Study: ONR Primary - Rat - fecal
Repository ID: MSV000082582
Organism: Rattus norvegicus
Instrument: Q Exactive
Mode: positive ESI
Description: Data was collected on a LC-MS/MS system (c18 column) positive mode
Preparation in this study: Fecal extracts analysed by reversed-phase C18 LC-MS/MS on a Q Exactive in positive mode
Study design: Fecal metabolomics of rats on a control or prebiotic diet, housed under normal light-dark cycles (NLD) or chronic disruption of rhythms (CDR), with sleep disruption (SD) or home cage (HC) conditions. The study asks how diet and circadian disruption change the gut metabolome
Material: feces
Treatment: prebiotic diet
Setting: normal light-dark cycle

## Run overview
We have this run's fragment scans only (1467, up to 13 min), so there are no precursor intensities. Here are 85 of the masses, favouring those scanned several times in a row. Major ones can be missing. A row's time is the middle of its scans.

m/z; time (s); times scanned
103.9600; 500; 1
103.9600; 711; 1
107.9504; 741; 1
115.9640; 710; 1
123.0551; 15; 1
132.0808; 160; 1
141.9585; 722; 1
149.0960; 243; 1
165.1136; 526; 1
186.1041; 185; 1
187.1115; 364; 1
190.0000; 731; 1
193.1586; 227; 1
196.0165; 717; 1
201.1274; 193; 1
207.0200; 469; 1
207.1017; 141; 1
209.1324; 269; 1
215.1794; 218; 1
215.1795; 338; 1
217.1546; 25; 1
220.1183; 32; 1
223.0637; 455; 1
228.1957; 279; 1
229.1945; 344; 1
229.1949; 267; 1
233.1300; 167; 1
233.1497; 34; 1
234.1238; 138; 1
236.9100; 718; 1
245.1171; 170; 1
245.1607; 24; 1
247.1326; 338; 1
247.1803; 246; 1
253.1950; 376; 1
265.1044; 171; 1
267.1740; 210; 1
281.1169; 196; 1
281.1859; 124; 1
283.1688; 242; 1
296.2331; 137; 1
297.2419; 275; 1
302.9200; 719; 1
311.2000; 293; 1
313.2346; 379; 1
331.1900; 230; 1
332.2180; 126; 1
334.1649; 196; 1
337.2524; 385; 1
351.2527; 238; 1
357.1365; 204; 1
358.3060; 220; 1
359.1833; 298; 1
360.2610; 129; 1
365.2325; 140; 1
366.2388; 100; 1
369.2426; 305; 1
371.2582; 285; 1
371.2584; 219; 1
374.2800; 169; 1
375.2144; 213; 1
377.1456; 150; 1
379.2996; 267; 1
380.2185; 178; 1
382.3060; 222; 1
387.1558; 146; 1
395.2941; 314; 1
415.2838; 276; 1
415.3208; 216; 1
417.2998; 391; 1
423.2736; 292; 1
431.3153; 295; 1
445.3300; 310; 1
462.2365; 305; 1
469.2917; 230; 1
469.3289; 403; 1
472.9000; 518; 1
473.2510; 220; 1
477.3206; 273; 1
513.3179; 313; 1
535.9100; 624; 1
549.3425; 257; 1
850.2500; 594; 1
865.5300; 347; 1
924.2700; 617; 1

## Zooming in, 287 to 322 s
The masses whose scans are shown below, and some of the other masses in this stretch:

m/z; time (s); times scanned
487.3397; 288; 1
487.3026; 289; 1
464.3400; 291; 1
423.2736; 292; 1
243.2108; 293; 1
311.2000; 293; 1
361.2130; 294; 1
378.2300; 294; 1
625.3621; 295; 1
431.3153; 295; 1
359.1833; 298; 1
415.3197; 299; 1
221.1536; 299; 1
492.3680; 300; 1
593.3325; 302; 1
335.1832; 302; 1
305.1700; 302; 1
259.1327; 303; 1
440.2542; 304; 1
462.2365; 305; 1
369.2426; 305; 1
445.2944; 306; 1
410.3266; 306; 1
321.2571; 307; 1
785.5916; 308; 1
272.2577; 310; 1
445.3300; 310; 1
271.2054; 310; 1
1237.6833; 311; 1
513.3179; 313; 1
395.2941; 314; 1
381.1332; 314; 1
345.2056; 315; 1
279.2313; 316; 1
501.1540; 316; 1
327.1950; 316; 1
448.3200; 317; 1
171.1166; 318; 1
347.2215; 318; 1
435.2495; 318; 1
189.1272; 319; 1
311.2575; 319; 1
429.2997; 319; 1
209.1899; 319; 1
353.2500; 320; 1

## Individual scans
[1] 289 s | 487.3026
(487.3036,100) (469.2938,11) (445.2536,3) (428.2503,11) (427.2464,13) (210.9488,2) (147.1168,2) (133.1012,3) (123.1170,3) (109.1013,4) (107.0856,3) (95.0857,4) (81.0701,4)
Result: Ion C27H44NaO6+, likely [M+Na]+ of C27H44O6; structure open.
Chance of each structure for C27H44O6 [M+Na]+:
  Ecdysone, CC(C(O)CCC(C)(C)O)C1CCC2(O)C3=CC(=O)C4CC(O)C(O)CC4(C)C3CCC12C: 0.26
  CC(CCC(O)C(C)(C)O)C1CCC2C(=CC3OOCC4=C3CC(O)CC4O)CCCC21C: 0.04
  CC(C)(O)CCC(O)C(C)(O)C1CCC2C3=CC(=O)C4CC(O)C(O)CC4(C)C3CCC21C: 0.03
  something else: 0.67
Peak formulas, by exact mass:
  487.3036: precursor
  469.2938: C27H42NaO5+ (loss of H2O)
  427.2464: C24H36NaO5+ (loss of C3H8O)
  147.1168: C11H15+
  133.1012: C10H13+
  123.1170: C9H15+
  109.1013: C8H13+
  107.0856: C8H11+
  95.0857: C7H11+
  81.0701: C6H9+

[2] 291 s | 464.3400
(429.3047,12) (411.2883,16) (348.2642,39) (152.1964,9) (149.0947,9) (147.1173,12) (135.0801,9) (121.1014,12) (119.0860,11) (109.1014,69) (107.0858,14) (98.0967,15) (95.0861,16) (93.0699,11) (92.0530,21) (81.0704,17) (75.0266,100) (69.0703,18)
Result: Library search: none. No formula scored well. Neutral losses: H2O + NH3 to 429.3047. Low-mass fragments fit 147.1173 C11H15+, 121.1014 C9H13+, 119.0860 C9H11+, 109.1014 C8H13+, 107.0858 C8H11+, 98.0967 C6H12N+, 95.0861 C7H11+, 93.0699 C7H9+, 81.0704 C6H9+, 69.0703 C5H9+.

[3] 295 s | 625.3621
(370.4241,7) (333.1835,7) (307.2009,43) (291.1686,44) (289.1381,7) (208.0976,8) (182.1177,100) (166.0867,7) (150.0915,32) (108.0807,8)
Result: Ion formula probably C34H49N4O7+.
Peak formulas, by exact mass:
  307.2009: C17H27N2O3+
  208.0976: C11H14NO3+
  182.1177: C10H16NO2+
  166.0867: C9H12NO2+
  150.0915: C9H12NO+
  108.0807: C7H10N+

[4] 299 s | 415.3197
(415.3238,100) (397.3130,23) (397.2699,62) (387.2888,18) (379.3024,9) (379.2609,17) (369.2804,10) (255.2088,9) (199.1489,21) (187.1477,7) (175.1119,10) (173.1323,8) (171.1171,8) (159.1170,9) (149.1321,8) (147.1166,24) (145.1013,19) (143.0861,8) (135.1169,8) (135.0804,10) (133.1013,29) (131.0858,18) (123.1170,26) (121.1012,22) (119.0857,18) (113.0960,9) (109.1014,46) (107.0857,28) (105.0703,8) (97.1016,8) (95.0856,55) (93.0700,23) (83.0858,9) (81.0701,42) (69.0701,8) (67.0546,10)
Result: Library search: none. No formula scored well. Neutral losses: C2H4 to 387.2888. Low-mass fragments fit 173.1323 C13H17+, 171.1171 C13H15+, 159.1170 C12H15+, 149.1321 C11H17+, 147.1166 C11H15+, 145.1013 C11H13+, 143.0861 C11H11+, 135.1169 C10H15+, 135.0804 C9H11O+, 133.1013 C10H13+, 131.0858 C10H11+, 123.1170 C9H15+, 121.1012 C9H13+, 119.0857 C9H11+, 113.0960 C7H13O+, 109.1014 C8H13+, 107.0857 C8H11+, 105.0703 C8H9+, 97.1016 C7H13+, 95.0856 C7H11+, 93.0700 C7H9+, 83.0858 C6H11+, 81.0701 C6H9+, 69.0701 C5H9+, 67.0546 C5H7+.

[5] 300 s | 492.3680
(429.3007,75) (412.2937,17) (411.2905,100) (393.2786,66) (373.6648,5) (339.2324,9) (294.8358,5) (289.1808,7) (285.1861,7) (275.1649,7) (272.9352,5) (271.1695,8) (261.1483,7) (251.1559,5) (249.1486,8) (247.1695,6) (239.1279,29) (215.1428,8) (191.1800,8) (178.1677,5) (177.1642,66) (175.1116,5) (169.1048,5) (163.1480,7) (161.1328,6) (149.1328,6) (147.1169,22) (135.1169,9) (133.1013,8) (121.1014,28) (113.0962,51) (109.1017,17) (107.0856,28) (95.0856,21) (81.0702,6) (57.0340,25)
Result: Composition C29H50NO5+; not identified further.
Peak formulas, by exact mass:
  429.3007: C27H41O4+
  411.2905: C27H39O3+
  393.2786: C27H37O2+
  289.1808: C18H25O3+
  275.1649: C17H23O3+
  261.1483: C16H21O3+
  249.1486: C15H21O3+
  247.1695: C16H23O2+
  239.1279: C13H19O4+
  215.1428: C15H19O+
  191.1800: C14H23+
  177.1642: C13H21+
  175.1116: C12H15O+
  163.1480: C12H19+
  161.1328: C12H17+
  149.1328: C11H17+
  147.1169: C11H15+
  135.1169: C10H15+
  133.1013: C10H13+
  121.1014: C9H13+
  113.0962: C7H13O+
  109.1017: C8H13+
  107.0856: C8H11+
  95.0856: C7H11+
  81.0702: C6H9+
  57.0340: C3H5O+

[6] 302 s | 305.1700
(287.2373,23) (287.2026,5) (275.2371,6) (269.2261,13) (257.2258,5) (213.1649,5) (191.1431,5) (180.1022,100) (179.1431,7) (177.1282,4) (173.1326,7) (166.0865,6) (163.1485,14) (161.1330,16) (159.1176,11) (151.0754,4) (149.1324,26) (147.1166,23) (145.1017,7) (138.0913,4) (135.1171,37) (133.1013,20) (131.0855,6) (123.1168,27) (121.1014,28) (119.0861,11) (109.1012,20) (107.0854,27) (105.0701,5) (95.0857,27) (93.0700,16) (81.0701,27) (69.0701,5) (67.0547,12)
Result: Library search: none. Formula candidates: C13H25N2O6+ 0.45. Low-mass fragments fit 173.1326 C13H17+, 163.1485 C12H19+, 161.1330 C12H17+, 159.1176 C12H15+, 149.1324 C11H17+, 147.1166 C11H15+, 145.1017 C11H13+, 135.1171 C10H15+, 133.1013 C10H13+, 131.0855 C10H11+, 123.1168 C9H15+, 121.1014 C9H13+, 119.0861 C9H11+, 109.1012 C8H13+, 107.0854 C8H11+, 105.0701 C8H9+, 95.0857 C7H11+, 93.0700 C7H9+, 81.0701 C6H9+, 69.0701 C5H9+, 67.0547 C5H7+.

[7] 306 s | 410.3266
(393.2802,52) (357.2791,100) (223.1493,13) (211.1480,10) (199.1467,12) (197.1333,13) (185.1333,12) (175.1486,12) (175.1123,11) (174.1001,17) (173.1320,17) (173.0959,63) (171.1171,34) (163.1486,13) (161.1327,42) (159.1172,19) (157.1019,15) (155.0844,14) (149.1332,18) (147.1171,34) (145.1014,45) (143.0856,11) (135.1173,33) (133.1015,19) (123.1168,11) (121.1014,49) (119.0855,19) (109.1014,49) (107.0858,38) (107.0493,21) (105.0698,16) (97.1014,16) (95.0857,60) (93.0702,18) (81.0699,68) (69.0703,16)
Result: Composition C24H44NO4+; not identified further.
Peak formulas, by exact mass:
  357.2791: C24H37O2+ (loss of 2 H2O + NH3)
  223.1493: C17H19+
  211.1480: C16H19+
  197.1333: C15H17+
  185.1333: C14H17+
  175.1486: C13H19+
  175.1123: C12H15O+
  173.1320: C13H17+
  173.0959: C12H13O+
  171.1171: C13H15+
  163.1486: C12H19+
  161.1327: C12H17+
  159.1172: C12H15+
  157.1019: C12H13+
  149.1332: C11H17+
  147.1171: C11H15+
  145.1014: C11H13+
  143.0856: C11H11+
  135.1173: C10H15+
  133.1015: C10H13+
  123.1168: C9H15+
  121.1014: C9H13+
  119.0855: C9H11+
  109.1014: C8H13+
  107.0858: C8H11+
  107.0493: C7H7O+
  105.0698: C8H9+
  97.1014: C7H13+
  95.0857: C7H11+
  93.0702: C7H9+
  81.0699: C6H9+
  69.0703: C5H9+

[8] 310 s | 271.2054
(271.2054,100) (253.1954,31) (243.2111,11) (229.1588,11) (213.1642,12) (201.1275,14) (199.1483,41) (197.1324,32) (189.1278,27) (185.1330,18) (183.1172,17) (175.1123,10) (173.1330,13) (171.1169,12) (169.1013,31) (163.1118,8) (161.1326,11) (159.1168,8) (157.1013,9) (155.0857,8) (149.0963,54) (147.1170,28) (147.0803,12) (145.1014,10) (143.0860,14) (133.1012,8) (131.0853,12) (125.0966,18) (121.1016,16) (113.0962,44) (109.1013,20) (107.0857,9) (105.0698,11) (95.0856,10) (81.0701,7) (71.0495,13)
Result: Composition C19H27O+; not identified further.
Peak formulas, by exact mass:
  271.2054: precursor
  253.1954: C19H25+ (loss of H2O)
  243.2111: C18H27+ (loss of CO)
  229.1588: C16H21O+ (loss of C3H6)
  213.1642: C16H21+ (loss of C3H6O)
  201.1275: C14H17O+ (loss of C5H10)
  199.1483: C15H19+ (loss of C4H8O)
  197.1324: C15H17+ (loss of C4H10O)
  189.1278: C13H17O+ (loss of C6H10)
  185.1330: C14H17+ (loss of C5H10O)
  183.1172: C14H15+ (loss of C5H12O)
  175.1123: C12H15O+ (loss of C7H12)
  173.1330: C13H17+ (loss of C6H10O)
  171.1169: C13H15+ (loss of C6H12O)
  169.1013: C13H13+ (loss of C6H14O)
  163.1118: C11H15O+ (loss of C8H12)
  161.1326: C12H17+ (loss of C7H10O)
  159.1168: C12H15+ (loss of C7H12O)
  157.1013: C12H13+ (loss of C7H14O)
  155.0857: C12H11+ (loss of C7H16O)
  149.0963: C10H13O+ (loss of C9H14)
  147.1170: C11H15+ (loss of C8H12O)
  147.0803: C10H11O+ (loss of C9H16)
  145.1014: C11H13+ (loss of C8H14O)
  143.0860: C11H11+ (loss of C8H16O)
  133.1012: C10H13+ (loss of C9H14O)
  131.0853: C10H11+ (loss of C9H16O)
  125.0966: C8H13O+ (loss of C11H14)
  121.1016: C9H13+ (loss of C10H14O)
  113.0962: C7H13O+ (loss of C12H14)
  109.1013: C8H13+ (loss of C11H14O)
  107.0857: C8H11+ (loss of C11H16O)
  105.0698: C8H9+ (loss of C11H18O)
  95.0856: C7H11+ (loss of C12H16O)
  81.0701: C6H9+ (loss of C13H18O)
  71.0495: C4H7O+

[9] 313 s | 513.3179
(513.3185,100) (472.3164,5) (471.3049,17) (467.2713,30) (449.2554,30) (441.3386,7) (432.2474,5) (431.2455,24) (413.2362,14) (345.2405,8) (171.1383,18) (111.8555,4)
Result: Composition C29H46NaO6+; not identified further. This ion alone may not settle the call.

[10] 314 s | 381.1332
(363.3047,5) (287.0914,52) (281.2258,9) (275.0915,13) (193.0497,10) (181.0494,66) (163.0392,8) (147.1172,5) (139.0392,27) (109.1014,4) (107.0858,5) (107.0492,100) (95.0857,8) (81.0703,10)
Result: Ion C22H21O6+, likely [M+H]+ of C22H20O6; structure open.
Chance of each structure for C22H20O6 [M+H]+:
  O=C(CCc1ccc(O)cc1)c1c(O)cc(O)c(Cc2ccccc2O)c1O (in silico): 0.17
  CC(=O)c1c(O)c(Cc2ccccc2O)c(O)c(Cc2ccccc2O)c1O: 0.04
  something else: 0.79
Peak formulas, by exact mass:
  287.0914: C16H15O5+ (loss of C6H6O)
  275.0915: C15H15O5+ (loss of C7H6O)
  193.0497: C10H9O4+ (loss of C12H12O2)
  181.0494: C9H9O4+
  163.0392: C9H7O3+
  147.1172: C11H15+
  139.0392: C7H7O3+
  109.1014: C8H13+
  107.0858: C8H11+
  107.0492: C7H7O+
  95.0857: C7H11+
  81.0703: C6H9+

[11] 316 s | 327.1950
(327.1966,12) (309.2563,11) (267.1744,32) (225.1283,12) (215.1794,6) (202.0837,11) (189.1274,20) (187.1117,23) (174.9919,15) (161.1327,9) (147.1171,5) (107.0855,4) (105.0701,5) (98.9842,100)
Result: Composition C21H27O3+; not identified further. Much of the strong signal is not assigned to this ion.

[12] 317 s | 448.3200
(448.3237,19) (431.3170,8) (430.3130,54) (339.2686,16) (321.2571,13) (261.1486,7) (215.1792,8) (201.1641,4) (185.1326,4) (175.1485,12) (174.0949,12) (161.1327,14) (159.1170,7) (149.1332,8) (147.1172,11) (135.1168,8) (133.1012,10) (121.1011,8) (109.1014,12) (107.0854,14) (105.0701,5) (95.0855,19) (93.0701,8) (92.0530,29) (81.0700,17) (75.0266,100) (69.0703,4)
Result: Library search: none. No formula scored well. Low-mass fragments fit 161.1327 C12H17+, 159.1170 C12H15+, 149.1332 C11H17+, 147.1172 C11H15+, 135.1168 C10H15+, 133.1012 C10H13+, 121.1011 C9H13+, 109.1014 C8H13+, 107.0854 C8H11+, 95.0855 C7H11+, 93.0701 C7H9+, 81.0700 C6H9+.

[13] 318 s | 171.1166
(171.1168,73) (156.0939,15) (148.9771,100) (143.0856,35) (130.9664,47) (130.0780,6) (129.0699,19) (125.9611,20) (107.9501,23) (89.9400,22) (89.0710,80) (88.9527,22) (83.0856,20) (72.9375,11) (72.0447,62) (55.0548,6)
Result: Composition C13H15+; not identified further. This scan alone may not settle the call. Much of the strong signal is not assigned to this ion.

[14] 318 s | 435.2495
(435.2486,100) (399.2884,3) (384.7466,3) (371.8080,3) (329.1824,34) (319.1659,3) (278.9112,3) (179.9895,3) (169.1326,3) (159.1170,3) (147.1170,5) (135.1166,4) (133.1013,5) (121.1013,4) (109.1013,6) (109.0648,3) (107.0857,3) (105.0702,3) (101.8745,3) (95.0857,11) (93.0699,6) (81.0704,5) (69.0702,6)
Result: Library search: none. Formula candidates: C23H35N2O6+ 0.10. Low-mass fragments fit 159.1170 C12H15+, 147.1170 C11H15+, 135.1166 C10H15+, 133.1013 C10H13+, 121.1013 C9H13+, 109.1013 C8H13+, 109.0648 C7H9O+, 107.0857 C8H11+, 105.0702 C8H9+, 95.0857 C7H11+, 93.0699 C7H9+, 81.0704 C6H9+, 69.0702 C5H9+.

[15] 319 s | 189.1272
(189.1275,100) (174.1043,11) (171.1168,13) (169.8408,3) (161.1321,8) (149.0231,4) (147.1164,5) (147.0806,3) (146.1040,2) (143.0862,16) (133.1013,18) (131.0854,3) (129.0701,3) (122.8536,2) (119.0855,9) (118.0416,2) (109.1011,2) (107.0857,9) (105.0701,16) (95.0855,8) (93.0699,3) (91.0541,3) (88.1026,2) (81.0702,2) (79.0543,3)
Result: Composition C13H17O+; not identified further. This scan alone may not settle the call.
Peak formulas, by exact mass:
  189.1275: precursor
  174.1043: C12H14O+•
  171.1168: C13H15+ (loss of H2O)
  161.1321: C12H17+ (loss of CO)
  147.1164: C11H15+ (loss of C2H2O)
  147.0806: C10H11O+ (loss of C3H6)
  143.0862: C11H11+ (loss of C2H6O)
  133.1013: C10H13+ (loss of C3H4O)
  131.0854: C10H11+ (loss of C3H6O)
  129.0701: C10H9+ (loss of C3H8O)
  119.0855: C9H11+ (loss of C4H6O)
  118.0416: C8H6O+•
  109.1011: C8H13+ (loss of C5H4O)
  107.0857: C8H11+ (loss of C5H6O)
  105.0701: C8H9+ (loss of C5H8O)
  95.0855: C7H11+ (loss of C6H6O)
  93.0699: C7H9+ (loss of C6H8O)
  91.0541: C7H7+ (loss of C6H10O)
  81.0702: C6H9+ (loss of C7H8O)
  79.0543: C6H7+ (loss of C7H10O)

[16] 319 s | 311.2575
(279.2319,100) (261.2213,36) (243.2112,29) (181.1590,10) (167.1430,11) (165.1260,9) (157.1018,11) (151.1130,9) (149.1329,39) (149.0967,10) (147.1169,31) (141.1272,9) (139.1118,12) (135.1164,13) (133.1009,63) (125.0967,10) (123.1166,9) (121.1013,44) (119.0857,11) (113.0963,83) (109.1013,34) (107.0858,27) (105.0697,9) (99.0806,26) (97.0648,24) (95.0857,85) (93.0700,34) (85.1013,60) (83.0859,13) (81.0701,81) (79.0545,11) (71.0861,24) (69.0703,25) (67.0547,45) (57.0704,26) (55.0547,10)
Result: A weak lead: FA 18:2;O methyl ester, C19H34O3, [M+H]+.
Peak formulas, by exact mass:
  279.2319: C18H31O2+ (loss of CH4O)
  261.2213: C18H29O+
  243.2112: C18H27+
  181.1590: C12H21O+ (loss of C7H14O2)
  167.1430: C11H19O+ (loss of C8H16O2)
  157.1018: C12H13+
  149.1329: C11H17+ (loss of C8H18O3)
  149.0967: C10H13O+
  147.1169: C11H15+
  141.1272: C9H17O+ (loss of C10H18O2)
  139.1118: C9H15O+ (loss of C10H20O2)
  135.1164: C10H15+ (loss of C9H20O3)
  133.1009: C10H13+
  125.0967: C8H13O+ (loss of C11H22O2)
  123.1166: C9H15+ (loss of C10H20O3)
  121.1013: C9H13+ (loss of C10H22O3)
  119.0857: C9H11+
  113.0963: C7H13O+ (loss of C12H22O2)
  109.1013: C8H13+
  107.0858: C8H11+
  105.0697: C8H9+
  99.0806: C6H11O+
  97.0648: C6H9O+
  95.0857: C7H11+
  93.0700: C7H9+
  85.1013: C6H13+
  83.0859: C6H11+
  81.0701: C6H9+
  79.0545: C6H7+
  71.0861: C5H11+
  69.0703: C5H9+
  67.0547: C5H7+
  57.0704: C4H9+
  55.0547: C4H7+

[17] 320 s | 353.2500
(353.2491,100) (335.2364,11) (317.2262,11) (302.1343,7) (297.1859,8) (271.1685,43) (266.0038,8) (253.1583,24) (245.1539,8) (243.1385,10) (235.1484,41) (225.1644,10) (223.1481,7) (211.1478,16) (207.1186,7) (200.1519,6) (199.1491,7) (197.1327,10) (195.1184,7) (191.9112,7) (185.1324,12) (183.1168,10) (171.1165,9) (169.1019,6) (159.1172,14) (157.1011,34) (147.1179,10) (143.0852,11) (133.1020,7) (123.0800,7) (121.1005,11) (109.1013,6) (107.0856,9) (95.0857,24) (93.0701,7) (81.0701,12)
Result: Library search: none. No formula scored well. Low-mass fragments fit 169.1019 C13H13+, 143.0852 C11H11+, 109.1013 C8H13+, 107.0856 C8H11+, 95.0857 C7H11+, 93.0701 C7H9+, 81.0701 C6H9+.

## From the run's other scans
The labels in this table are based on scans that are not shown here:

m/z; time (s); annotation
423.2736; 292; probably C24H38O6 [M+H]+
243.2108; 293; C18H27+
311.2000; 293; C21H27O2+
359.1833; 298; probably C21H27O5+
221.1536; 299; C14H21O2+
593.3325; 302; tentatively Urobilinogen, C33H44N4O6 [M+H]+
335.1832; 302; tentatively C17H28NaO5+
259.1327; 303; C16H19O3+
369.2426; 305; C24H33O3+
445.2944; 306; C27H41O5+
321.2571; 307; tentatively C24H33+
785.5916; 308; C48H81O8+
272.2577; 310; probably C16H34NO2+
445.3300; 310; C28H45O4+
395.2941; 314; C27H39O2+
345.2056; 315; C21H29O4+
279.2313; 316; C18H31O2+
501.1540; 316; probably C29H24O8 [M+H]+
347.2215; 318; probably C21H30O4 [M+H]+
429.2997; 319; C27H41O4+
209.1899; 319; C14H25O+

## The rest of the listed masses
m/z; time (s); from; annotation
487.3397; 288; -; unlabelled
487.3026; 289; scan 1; probably C27H44O6 [M+Na]+
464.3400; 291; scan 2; unlabelled
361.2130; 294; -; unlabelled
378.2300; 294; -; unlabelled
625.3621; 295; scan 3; tentatively C34H49N4O7+
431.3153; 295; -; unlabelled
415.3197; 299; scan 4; unlabelled
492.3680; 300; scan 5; C29H50NO5+
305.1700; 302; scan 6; unlabelled
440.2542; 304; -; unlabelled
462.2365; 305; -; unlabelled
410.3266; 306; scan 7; C24H44NO4+
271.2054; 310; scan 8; C19H27O+
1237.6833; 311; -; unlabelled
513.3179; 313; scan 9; probably C29H46NaO6+
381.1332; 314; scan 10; probably C22H20O6 [M+H]+
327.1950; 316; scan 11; probably C21H27O3+ (the spectrum may be mixed)
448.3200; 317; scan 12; unlabelled
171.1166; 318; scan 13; probably C13H15+ (the spectrum may be mixed)
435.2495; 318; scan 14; unlabelled
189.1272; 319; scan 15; probably C13H17O+
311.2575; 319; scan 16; tentatively FA 18:2;O methyl ester, C19H34O3 [M+H]+
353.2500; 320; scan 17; unlabelled